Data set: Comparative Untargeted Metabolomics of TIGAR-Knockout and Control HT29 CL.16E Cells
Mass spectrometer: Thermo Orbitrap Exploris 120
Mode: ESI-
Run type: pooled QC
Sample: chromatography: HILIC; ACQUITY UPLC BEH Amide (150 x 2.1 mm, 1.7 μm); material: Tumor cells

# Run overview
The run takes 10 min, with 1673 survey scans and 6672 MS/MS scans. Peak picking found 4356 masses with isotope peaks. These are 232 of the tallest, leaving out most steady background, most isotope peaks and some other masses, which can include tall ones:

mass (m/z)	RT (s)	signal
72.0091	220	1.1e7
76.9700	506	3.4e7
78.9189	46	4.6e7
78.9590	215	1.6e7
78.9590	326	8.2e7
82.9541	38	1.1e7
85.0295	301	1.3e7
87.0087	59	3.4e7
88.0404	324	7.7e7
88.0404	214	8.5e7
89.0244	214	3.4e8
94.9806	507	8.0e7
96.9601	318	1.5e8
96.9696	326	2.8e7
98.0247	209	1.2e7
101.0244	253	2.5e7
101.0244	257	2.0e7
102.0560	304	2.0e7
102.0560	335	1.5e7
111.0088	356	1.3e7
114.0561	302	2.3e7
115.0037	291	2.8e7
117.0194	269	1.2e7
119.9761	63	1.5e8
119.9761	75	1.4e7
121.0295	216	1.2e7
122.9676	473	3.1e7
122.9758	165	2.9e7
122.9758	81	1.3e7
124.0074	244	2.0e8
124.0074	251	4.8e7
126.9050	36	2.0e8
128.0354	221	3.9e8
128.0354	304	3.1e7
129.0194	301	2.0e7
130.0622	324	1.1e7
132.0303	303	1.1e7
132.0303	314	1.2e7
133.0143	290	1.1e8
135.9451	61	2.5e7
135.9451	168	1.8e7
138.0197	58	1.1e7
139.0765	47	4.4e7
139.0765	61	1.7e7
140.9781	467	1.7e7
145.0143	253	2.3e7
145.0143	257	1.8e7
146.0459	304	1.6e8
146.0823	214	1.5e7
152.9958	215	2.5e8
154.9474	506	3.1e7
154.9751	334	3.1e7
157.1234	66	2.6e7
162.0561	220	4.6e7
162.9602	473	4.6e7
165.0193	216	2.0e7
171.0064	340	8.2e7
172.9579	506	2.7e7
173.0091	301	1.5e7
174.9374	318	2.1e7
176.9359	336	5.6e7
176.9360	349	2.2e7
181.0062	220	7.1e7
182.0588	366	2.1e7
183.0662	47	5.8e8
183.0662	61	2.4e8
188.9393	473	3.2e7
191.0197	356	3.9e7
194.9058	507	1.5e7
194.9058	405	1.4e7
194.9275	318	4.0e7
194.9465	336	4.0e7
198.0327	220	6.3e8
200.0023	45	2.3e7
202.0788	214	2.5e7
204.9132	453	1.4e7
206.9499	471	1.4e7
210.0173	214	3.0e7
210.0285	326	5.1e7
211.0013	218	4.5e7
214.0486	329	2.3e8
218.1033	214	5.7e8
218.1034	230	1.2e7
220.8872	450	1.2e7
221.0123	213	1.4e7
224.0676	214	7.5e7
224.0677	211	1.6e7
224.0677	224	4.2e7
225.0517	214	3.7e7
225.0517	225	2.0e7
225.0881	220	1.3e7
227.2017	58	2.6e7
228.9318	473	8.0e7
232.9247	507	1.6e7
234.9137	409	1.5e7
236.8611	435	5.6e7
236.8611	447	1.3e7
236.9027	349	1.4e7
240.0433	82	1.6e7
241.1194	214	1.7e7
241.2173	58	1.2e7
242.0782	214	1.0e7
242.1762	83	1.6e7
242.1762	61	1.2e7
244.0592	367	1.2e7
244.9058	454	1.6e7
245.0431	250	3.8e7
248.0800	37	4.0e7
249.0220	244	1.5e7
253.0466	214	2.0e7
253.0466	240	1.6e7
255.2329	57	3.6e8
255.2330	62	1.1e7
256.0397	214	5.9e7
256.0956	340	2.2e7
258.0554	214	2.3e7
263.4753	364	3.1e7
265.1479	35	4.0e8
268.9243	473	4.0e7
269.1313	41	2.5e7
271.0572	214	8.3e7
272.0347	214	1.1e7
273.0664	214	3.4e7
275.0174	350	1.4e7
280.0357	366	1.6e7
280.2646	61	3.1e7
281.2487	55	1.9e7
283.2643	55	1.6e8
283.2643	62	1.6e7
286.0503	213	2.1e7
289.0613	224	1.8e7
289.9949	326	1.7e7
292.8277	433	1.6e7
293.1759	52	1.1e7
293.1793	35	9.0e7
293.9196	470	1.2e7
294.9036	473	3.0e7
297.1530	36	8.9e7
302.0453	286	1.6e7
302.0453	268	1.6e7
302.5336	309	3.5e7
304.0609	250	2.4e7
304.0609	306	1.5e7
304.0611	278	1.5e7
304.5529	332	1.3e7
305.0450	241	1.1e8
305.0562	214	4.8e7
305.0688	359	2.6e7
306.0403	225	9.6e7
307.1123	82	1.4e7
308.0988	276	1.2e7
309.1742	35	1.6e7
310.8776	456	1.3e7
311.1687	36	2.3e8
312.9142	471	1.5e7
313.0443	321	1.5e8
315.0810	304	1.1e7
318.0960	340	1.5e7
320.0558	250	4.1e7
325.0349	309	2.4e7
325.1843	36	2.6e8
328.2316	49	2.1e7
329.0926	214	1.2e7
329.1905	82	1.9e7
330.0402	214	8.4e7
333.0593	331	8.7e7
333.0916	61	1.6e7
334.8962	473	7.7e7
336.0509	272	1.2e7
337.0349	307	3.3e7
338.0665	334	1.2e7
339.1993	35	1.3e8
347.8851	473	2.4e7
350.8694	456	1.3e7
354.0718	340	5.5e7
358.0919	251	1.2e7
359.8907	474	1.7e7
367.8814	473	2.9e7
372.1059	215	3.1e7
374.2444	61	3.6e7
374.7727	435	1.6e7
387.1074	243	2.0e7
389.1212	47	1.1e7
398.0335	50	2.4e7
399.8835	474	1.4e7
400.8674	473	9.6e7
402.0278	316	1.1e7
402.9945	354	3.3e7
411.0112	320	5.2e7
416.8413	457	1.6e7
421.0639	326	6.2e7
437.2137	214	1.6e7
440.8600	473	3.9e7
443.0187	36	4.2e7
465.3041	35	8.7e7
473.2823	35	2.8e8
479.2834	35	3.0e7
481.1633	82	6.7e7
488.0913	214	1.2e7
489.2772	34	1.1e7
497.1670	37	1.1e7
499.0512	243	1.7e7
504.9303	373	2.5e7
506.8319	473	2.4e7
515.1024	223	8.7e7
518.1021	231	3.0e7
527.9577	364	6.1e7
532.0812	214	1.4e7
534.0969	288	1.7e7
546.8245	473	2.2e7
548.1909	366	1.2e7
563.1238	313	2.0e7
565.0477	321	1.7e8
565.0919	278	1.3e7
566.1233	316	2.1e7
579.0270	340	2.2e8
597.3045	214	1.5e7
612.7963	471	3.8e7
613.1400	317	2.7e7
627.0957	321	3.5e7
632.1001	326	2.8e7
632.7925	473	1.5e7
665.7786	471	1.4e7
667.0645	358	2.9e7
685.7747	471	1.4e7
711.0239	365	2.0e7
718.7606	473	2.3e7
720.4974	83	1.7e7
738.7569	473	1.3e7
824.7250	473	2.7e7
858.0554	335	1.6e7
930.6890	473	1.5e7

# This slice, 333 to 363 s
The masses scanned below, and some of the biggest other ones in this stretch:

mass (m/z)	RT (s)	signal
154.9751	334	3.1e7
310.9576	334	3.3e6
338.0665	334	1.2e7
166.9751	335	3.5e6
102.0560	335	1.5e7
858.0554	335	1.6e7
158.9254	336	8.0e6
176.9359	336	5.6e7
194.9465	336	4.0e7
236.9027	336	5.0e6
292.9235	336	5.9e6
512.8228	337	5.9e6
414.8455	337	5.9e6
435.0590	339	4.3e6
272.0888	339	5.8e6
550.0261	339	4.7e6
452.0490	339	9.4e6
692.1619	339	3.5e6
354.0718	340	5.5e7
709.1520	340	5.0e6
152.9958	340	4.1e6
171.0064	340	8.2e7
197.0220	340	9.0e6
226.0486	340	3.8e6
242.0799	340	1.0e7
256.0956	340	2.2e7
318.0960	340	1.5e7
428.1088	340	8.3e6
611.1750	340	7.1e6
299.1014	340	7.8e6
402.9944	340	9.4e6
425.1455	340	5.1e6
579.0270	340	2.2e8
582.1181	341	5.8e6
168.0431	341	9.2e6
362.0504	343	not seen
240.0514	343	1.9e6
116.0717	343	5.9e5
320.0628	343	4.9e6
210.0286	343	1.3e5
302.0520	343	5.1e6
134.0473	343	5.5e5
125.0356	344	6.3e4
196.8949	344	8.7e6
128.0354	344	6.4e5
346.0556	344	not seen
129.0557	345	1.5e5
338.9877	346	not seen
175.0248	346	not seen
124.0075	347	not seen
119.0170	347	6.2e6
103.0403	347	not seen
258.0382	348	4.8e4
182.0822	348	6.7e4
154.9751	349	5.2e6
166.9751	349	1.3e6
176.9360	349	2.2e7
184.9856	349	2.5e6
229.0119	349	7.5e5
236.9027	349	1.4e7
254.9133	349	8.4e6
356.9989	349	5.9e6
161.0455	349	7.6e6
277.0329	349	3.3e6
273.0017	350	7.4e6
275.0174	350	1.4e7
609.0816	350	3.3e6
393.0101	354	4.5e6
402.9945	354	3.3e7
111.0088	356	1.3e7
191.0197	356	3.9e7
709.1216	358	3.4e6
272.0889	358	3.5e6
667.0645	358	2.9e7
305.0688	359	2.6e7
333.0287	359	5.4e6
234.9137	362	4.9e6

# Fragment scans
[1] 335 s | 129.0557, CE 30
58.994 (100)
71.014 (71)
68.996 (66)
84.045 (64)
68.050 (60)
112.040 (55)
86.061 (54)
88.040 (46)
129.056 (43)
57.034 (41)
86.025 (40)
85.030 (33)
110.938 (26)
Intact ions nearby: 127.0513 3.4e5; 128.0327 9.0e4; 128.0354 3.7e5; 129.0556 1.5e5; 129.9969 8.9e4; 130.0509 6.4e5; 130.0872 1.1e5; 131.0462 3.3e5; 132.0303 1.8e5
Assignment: Composition C6H9O3-; not identified further.

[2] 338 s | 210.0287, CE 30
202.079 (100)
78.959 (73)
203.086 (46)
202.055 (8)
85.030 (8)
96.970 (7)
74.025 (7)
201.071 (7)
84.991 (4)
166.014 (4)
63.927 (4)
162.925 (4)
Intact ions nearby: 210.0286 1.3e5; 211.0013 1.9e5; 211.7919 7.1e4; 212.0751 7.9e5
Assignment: Composition C4H9N3O5P-; not identified further. Some main peaks are unassigned, so the spectrum may be mixed.

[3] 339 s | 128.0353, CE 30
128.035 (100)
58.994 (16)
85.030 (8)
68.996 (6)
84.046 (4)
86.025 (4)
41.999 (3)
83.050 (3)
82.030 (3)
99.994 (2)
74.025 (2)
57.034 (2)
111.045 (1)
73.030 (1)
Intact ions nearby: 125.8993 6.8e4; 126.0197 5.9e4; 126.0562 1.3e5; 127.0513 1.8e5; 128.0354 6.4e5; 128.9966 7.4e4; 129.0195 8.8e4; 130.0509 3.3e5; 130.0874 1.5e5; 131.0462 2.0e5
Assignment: Composition C5H6NO3-; not identified further.

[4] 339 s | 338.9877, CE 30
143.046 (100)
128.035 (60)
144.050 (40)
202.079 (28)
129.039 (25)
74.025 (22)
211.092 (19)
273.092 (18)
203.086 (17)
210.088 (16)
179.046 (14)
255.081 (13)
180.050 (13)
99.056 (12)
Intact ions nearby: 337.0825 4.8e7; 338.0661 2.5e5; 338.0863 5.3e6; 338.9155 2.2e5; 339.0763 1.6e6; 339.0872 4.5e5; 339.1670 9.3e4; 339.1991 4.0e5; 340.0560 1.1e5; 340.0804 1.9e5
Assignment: Low-mass fragments fit 143.046 C5H7N2O3-, 128.035 C5H6NO3-, 99.056 C4H7N2O-, 74.025 C2H4NO2-. Often a marker: 74.025 (glycinate); isomers are possible. Formula: undetermined. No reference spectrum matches.

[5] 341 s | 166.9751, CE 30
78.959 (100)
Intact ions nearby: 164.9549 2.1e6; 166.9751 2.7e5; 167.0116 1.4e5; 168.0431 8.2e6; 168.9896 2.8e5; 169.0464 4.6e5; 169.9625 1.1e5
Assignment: Ion C3H4O6P-, likely [M-H]- of C3H5O6P; structure open. (p = 0.95).
Ranked candidates for C3H5O6P [M-H]-:
Phosphoenolpyruvate, C=C(OP(=O)(O)O)C(=O)O 0.15
Phosphonopyruvate, O=C(O)C(=O)CP(=O)(O)O 0.04
phosphono 2-oxopropanoate, CC(=O)C(=O)OP(=O)(O)O 0.04
something else 0.77
Assigned peaks:
78.959 = O3P- (loss of C3H4O3)

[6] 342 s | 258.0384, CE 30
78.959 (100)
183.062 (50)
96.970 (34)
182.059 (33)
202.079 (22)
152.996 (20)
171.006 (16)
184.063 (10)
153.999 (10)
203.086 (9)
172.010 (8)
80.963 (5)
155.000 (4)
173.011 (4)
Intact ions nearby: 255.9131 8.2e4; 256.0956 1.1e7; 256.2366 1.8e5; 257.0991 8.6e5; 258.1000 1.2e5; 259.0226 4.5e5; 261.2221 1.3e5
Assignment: Ion C6H13NO8P-, likely [M-H]- of C6H14NO8P; structure open. (p = 0.98).
Ranked candidates for C6H14NO8P [M-H]-:
glycero-3-phosphoserine, NC(COP(=O)(O)OCC(O)CO)C(=O)O 0.18
Glucosamine-1P, NC1C(OP(=O)(O)O)OC(CO)C(O)C1O 0.11
Glucosamine 6-phosphate, NC1C(O)OC(COP(=O)(O)O)C(O)C1O 0.03
something else 0.68
Assigned peaks:
78.959 = O3P-
96.970 = H2O4P-
152.996 = C3H6O5P-
171.006 = C3H8O6P- (loss of C3H5NO2)

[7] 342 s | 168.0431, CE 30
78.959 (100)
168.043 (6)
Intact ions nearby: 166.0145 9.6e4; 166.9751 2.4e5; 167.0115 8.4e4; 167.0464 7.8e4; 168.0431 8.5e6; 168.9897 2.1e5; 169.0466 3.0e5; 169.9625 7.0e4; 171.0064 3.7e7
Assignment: Ion C4H11NO4P-, likely [M-H]- of C4H12NO4P; structure open. (p = 1.00). Likely class: Organic phosphoric acids and derivatives.
Ranked candidates for C4H12NO4P [M-H]-:
Demanyl phosphate, CN(C)CCOP(=O)(O)O 0.46
2-(ethylamino)ethyl dihydrogen phosphate, CCNCCOP(=O)(O)O 0.09
(2-amino-2-methylpropyl) dihydrogen phosphate, CC(C)(N)COP(=O)(O)O 0.03
something else 0.42
Assigned peaks:
78.959 = O3P- (loss of C4H11NO)
168.043 = C4H11NO4P- (precursor)

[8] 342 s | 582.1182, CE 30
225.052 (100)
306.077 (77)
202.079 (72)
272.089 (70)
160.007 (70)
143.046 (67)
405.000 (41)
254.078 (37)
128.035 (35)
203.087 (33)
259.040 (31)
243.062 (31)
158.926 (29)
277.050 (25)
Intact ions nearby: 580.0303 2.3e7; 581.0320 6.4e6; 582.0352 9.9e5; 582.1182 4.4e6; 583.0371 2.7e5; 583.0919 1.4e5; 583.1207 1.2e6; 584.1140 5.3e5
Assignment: Low-mass fragments fit 143.046 C5H7N2O3-, 128.035 C5H6NO3-. Formula: undetermined. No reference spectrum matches.

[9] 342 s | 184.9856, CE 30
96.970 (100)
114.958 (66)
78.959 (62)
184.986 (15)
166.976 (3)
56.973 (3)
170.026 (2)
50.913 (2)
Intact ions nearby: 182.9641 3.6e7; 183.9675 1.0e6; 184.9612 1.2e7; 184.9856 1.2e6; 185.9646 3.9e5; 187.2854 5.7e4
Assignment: Composition C3H6O7P-; not identified further. (p = 0.98).
Assigned peaks:
78.959 = O3P-
96.970 = H2O4P- (loss of C3H4O3)
184.986 = C3H6O7P- (precursor)

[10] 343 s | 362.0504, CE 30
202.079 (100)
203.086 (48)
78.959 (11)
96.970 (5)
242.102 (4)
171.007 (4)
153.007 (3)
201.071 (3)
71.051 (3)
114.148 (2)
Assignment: Tentative formulas, best first: C17H11ClF2N3O2-, score 0.34. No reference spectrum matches.

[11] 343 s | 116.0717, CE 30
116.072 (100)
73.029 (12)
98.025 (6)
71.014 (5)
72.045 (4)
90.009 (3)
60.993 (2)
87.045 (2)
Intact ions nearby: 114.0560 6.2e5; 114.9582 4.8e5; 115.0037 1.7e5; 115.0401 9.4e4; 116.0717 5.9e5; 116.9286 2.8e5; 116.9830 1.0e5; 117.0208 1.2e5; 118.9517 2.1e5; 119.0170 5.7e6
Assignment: Ion C5H10NO2-, likely [M-H]- of C5H11NO2; structure open. (p = 0.92).
Assigned peaks:
71.014 = C3H3O2- (loss of C2H7N)
72.045 = C3H6NO- (loss of C2H4O)
73.029 = C3H5O2- (loss of C2H5N)
87.045 = C4H7O2- (loss of CH3N)
116.072 = C5H10NO2- (precursor)

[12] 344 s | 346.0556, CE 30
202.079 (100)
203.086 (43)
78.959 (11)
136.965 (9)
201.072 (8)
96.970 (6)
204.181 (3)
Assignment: Ion formula probably C10H13N5O7P-. Some main peaks are unassigned, so the spectrum may be mixed.

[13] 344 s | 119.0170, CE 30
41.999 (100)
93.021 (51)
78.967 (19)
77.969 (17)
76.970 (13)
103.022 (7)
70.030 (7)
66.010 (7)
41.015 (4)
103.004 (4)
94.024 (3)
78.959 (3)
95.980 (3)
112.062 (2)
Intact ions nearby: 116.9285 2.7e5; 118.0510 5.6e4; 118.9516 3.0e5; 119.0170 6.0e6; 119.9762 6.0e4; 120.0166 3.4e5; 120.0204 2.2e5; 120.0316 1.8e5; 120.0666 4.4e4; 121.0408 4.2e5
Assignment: Neutral losses: C3H6 to 76.970. Formula: undetermined. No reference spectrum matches.

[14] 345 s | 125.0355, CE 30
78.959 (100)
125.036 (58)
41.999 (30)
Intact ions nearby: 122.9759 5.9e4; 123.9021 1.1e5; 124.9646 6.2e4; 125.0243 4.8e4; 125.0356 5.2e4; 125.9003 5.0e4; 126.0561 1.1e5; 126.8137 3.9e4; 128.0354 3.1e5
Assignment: Composition C5H5N2O2-; not identified further. This scan alone may not settle the call. The spectrum may be mixed.

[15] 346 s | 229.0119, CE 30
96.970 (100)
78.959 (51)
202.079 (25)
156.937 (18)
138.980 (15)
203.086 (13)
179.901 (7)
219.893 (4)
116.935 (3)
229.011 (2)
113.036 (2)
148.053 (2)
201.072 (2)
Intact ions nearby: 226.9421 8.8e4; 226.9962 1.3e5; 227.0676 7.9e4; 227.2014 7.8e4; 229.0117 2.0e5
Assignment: Composition C5H10O8P-; not identified further. (p = 1.00). Likely class: Organooxygen compounds.
Assigned peaks:
78.959 = O3P-
96.970 = H2O4P-
138.980 = C2H4O5P- (loss of C3H6O3)
229.011 = C5H10O8P- (precursor)

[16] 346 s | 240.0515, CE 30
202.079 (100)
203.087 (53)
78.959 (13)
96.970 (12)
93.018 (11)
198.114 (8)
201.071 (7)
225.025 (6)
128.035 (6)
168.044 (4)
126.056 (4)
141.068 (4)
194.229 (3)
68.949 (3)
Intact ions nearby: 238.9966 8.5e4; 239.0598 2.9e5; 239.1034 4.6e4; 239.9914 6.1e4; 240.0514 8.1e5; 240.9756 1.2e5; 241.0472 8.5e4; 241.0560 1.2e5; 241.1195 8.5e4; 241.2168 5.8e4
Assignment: Ion formula probably C10H10NO6-. This scan alone may not settle the call. Some main peaks are unassigned, so the spectrum may be mixed.

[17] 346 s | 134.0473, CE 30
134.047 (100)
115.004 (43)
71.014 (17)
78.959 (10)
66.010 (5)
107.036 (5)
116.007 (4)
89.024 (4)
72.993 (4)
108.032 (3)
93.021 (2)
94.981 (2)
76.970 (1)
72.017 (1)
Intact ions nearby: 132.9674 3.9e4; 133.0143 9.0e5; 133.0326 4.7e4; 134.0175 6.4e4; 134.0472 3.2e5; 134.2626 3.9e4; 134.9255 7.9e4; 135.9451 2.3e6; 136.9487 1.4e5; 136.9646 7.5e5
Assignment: Composition C5H4N5-; not identified further.

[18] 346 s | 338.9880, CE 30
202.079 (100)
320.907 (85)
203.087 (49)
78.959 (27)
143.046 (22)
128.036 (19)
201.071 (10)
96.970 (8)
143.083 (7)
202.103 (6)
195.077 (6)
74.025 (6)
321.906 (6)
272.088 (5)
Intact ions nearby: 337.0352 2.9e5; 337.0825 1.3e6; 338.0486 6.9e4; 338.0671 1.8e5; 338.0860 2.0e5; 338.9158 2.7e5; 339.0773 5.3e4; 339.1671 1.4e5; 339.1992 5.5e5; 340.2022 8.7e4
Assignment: Low-mass fragments fit 143.046 C5H7N2O3-, 128.036 C5H6NO3-, 74.025 C2H4NO2-. Formula: undetermined. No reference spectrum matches.

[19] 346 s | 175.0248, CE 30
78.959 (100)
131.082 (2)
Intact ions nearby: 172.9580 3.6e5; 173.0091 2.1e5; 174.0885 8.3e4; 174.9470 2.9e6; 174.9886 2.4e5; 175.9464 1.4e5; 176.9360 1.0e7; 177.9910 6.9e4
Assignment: Ion formula probably C6H7O6-. This scan alone may not settle the call. Some main peaks are unassigned, so the spectrum may be mixed.

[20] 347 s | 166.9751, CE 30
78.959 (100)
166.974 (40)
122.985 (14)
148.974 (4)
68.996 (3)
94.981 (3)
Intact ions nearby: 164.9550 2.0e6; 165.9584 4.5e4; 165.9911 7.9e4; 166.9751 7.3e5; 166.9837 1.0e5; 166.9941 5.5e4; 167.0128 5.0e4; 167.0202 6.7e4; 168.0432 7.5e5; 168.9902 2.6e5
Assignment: Ion C3H4O6P-, likely [M-H]- of C3H5O6P; structure open. (p = 0.85). Likely class: Organic phosphoric acids and derivatives.
Ranked candidates for C3H5O6P [M-H]-:
Phosphoenolpyruvate, C=C(OP(=O)(O)O)C(=O)O 0.10
O=C1OP(=O)(O)OCC1O (in silico) 0.05
O=P12OC(CO)C(O)(O1)O2 0.04
something else 0.81
Assigned peaks:
78.959 = O3P- (loss of C3H4O3)
122.985 = C2H4O4P- (loss of CO2)
166.974 = C3H4O6P- (precursor)

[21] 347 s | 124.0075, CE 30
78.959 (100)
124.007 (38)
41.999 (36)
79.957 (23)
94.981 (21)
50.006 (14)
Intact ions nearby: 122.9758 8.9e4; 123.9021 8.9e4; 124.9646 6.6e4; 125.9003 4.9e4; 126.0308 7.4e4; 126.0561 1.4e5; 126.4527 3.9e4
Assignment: Ion formula probably C2H6NO3S-.

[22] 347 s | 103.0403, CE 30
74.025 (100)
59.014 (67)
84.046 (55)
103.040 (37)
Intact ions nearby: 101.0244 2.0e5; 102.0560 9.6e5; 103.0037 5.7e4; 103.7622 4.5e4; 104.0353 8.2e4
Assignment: Composition C4H7O3-; not identified further.

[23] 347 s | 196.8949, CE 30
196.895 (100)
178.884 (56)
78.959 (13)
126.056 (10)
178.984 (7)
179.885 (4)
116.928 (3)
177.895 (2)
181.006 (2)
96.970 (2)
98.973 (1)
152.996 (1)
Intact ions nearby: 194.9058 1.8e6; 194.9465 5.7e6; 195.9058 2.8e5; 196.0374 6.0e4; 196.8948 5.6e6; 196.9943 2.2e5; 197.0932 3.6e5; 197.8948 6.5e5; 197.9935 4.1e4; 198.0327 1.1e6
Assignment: Likely inorganic or metal-containing ion. (p = 0.80)

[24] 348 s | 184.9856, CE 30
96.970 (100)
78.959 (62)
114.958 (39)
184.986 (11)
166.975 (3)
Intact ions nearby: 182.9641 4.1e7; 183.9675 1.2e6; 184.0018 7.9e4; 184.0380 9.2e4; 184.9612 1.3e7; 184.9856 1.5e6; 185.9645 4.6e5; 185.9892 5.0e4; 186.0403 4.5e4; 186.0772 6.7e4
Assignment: Likely inorganic or metal-containing ion. (p = 0.80) The spectrum may be mixed.

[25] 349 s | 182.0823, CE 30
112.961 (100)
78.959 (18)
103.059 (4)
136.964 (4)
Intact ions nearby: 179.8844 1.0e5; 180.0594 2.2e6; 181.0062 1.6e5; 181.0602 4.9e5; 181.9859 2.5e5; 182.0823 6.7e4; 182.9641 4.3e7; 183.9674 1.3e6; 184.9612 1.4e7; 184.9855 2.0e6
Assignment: Ion formula probably C9H12NO3-. Another ion of the same compound would help confirm this. Some main peaks are unassigned, so the spectrum may be mixed. The spectrum may be mixed.

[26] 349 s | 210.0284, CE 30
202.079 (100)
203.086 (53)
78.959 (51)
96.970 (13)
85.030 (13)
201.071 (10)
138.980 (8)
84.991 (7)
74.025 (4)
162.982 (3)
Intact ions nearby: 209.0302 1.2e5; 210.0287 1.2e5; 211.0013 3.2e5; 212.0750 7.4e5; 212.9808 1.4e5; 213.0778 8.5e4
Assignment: Composition C4H9N3O5P-; not identified further. Some main peaks are unassigned, so the spectrum may be mixed.

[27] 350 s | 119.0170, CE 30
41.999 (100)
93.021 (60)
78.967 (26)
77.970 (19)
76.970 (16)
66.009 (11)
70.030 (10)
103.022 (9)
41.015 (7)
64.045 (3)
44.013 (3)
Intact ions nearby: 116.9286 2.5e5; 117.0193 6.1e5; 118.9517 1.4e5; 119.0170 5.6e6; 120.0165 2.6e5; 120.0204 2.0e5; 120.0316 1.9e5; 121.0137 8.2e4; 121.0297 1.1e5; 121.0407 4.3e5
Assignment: Neutral losses: C3H6 to 76.970. Formula: undetermined. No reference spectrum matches.

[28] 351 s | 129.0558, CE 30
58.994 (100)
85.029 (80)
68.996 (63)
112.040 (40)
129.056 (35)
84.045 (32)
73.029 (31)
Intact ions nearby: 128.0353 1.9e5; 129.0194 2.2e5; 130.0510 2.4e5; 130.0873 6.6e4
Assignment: Composition C6H9O3-; not identified further.

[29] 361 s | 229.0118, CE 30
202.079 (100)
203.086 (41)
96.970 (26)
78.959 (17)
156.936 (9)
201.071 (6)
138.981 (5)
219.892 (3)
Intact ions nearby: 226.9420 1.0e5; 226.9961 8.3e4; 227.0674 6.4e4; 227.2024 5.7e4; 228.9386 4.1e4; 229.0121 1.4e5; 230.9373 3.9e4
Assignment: Composition C5H10O8P-; not identified further. Some main peaks are unassigned, so the spectrum may be mixed.

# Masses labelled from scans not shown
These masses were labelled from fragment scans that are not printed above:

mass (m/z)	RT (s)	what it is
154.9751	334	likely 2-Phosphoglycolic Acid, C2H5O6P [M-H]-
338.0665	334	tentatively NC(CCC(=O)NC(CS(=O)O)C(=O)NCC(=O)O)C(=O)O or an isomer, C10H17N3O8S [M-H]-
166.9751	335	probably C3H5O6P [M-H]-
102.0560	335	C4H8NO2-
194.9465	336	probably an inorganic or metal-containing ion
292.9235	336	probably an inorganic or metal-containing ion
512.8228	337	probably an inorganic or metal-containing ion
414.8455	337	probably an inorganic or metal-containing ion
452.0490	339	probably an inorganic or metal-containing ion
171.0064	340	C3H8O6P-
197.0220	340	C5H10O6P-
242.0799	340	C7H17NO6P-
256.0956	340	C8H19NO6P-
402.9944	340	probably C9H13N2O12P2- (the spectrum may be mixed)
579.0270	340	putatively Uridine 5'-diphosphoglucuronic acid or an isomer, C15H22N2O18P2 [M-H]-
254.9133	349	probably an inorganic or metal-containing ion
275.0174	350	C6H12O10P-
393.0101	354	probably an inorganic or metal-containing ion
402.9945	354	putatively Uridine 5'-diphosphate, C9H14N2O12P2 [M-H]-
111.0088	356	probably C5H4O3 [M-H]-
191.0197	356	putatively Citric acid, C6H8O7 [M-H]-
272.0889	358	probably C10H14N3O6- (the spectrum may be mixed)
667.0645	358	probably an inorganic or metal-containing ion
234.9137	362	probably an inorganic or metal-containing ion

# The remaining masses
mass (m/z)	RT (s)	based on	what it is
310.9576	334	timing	probably [2M-H]- of the molecule that gives 154.9751 (likely 2-Phosphoglycolic Acid)
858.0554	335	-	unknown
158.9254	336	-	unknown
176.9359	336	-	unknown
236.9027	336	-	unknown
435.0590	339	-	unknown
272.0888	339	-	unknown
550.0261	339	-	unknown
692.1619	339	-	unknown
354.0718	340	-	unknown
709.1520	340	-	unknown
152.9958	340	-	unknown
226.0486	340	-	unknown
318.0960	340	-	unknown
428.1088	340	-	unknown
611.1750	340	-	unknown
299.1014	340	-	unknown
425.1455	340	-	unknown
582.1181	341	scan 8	unknown
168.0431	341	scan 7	probably C4H12NO4P [M-H]-
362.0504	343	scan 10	unknown
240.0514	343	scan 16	tentatively C10H10NO6- (the spectrum may be mixed)
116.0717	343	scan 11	probably C5H11NO2 [M-H]-
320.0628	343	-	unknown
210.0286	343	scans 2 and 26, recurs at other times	probably C4H9N3O5P- (the spectrum may be mixed) (perhaps background, or a peak's tail)
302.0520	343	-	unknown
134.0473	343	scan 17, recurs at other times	probably C5H4N5- (perhaps background, or a peak's tail)
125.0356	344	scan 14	probably C5H5N2O2- (the spectrum may be mixed)
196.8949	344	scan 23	probably an inorganic or metal-containing ion
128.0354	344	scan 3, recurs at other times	probably C5H6NO3- (perhaps background, or a peak's tail)
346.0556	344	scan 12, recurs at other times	tentatively C10H13N5O7P- (the spectrum may be mixed) (not in the survey scan, so doubtful) (perhaps background, or a peak's tail)
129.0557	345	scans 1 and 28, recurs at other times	probably C6H9O3- (perhaps background, or a peak's tail)
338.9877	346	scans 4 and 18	unknown
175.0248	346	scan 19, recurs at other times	tentatively C6H7O6- (the spectrum may be mixed) (not in the survey scan, so doubtful) (perhaps background, or a peak's tail)
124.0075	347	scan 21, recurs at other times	tentatively C2H6NO3S- (not in the survey scan, so doubtful) (perhaps background, or a peak's tail)
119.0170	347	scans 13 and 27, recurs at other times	unknown (perhaps background, or a peak's tail)
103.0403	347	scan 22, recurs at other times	probably C4H7O3- (not in the survey scan, so doubtful) (perhaps background, or a peak's tail)
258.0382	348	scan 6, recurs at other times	probably C6H14NO8P [M-H]- (perhaps background, or a peak's tail)
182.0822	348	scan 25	tentatively C9H12NO3- (the spectrum may be mixed)
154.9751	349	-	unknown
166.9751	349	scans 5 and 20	probably C3H5O6P [M-H]-
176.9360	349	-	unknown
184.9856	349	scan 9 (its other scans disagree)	C3H6O7P-
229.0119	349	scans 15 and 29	C5H10O8P-
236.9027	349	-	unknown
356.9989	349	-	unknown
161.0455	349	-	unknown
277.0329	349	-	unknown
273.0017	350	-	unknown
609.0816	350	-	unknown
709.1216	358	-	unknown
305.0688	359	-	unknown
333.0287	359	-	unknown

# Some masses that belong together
- At 334 s, 2 masses probably come from one molecule, likely 2-Phosphoglycolic Acid (C2H5O6P): 154.9751 [M-H]- and 310.9576 [2M-H]-.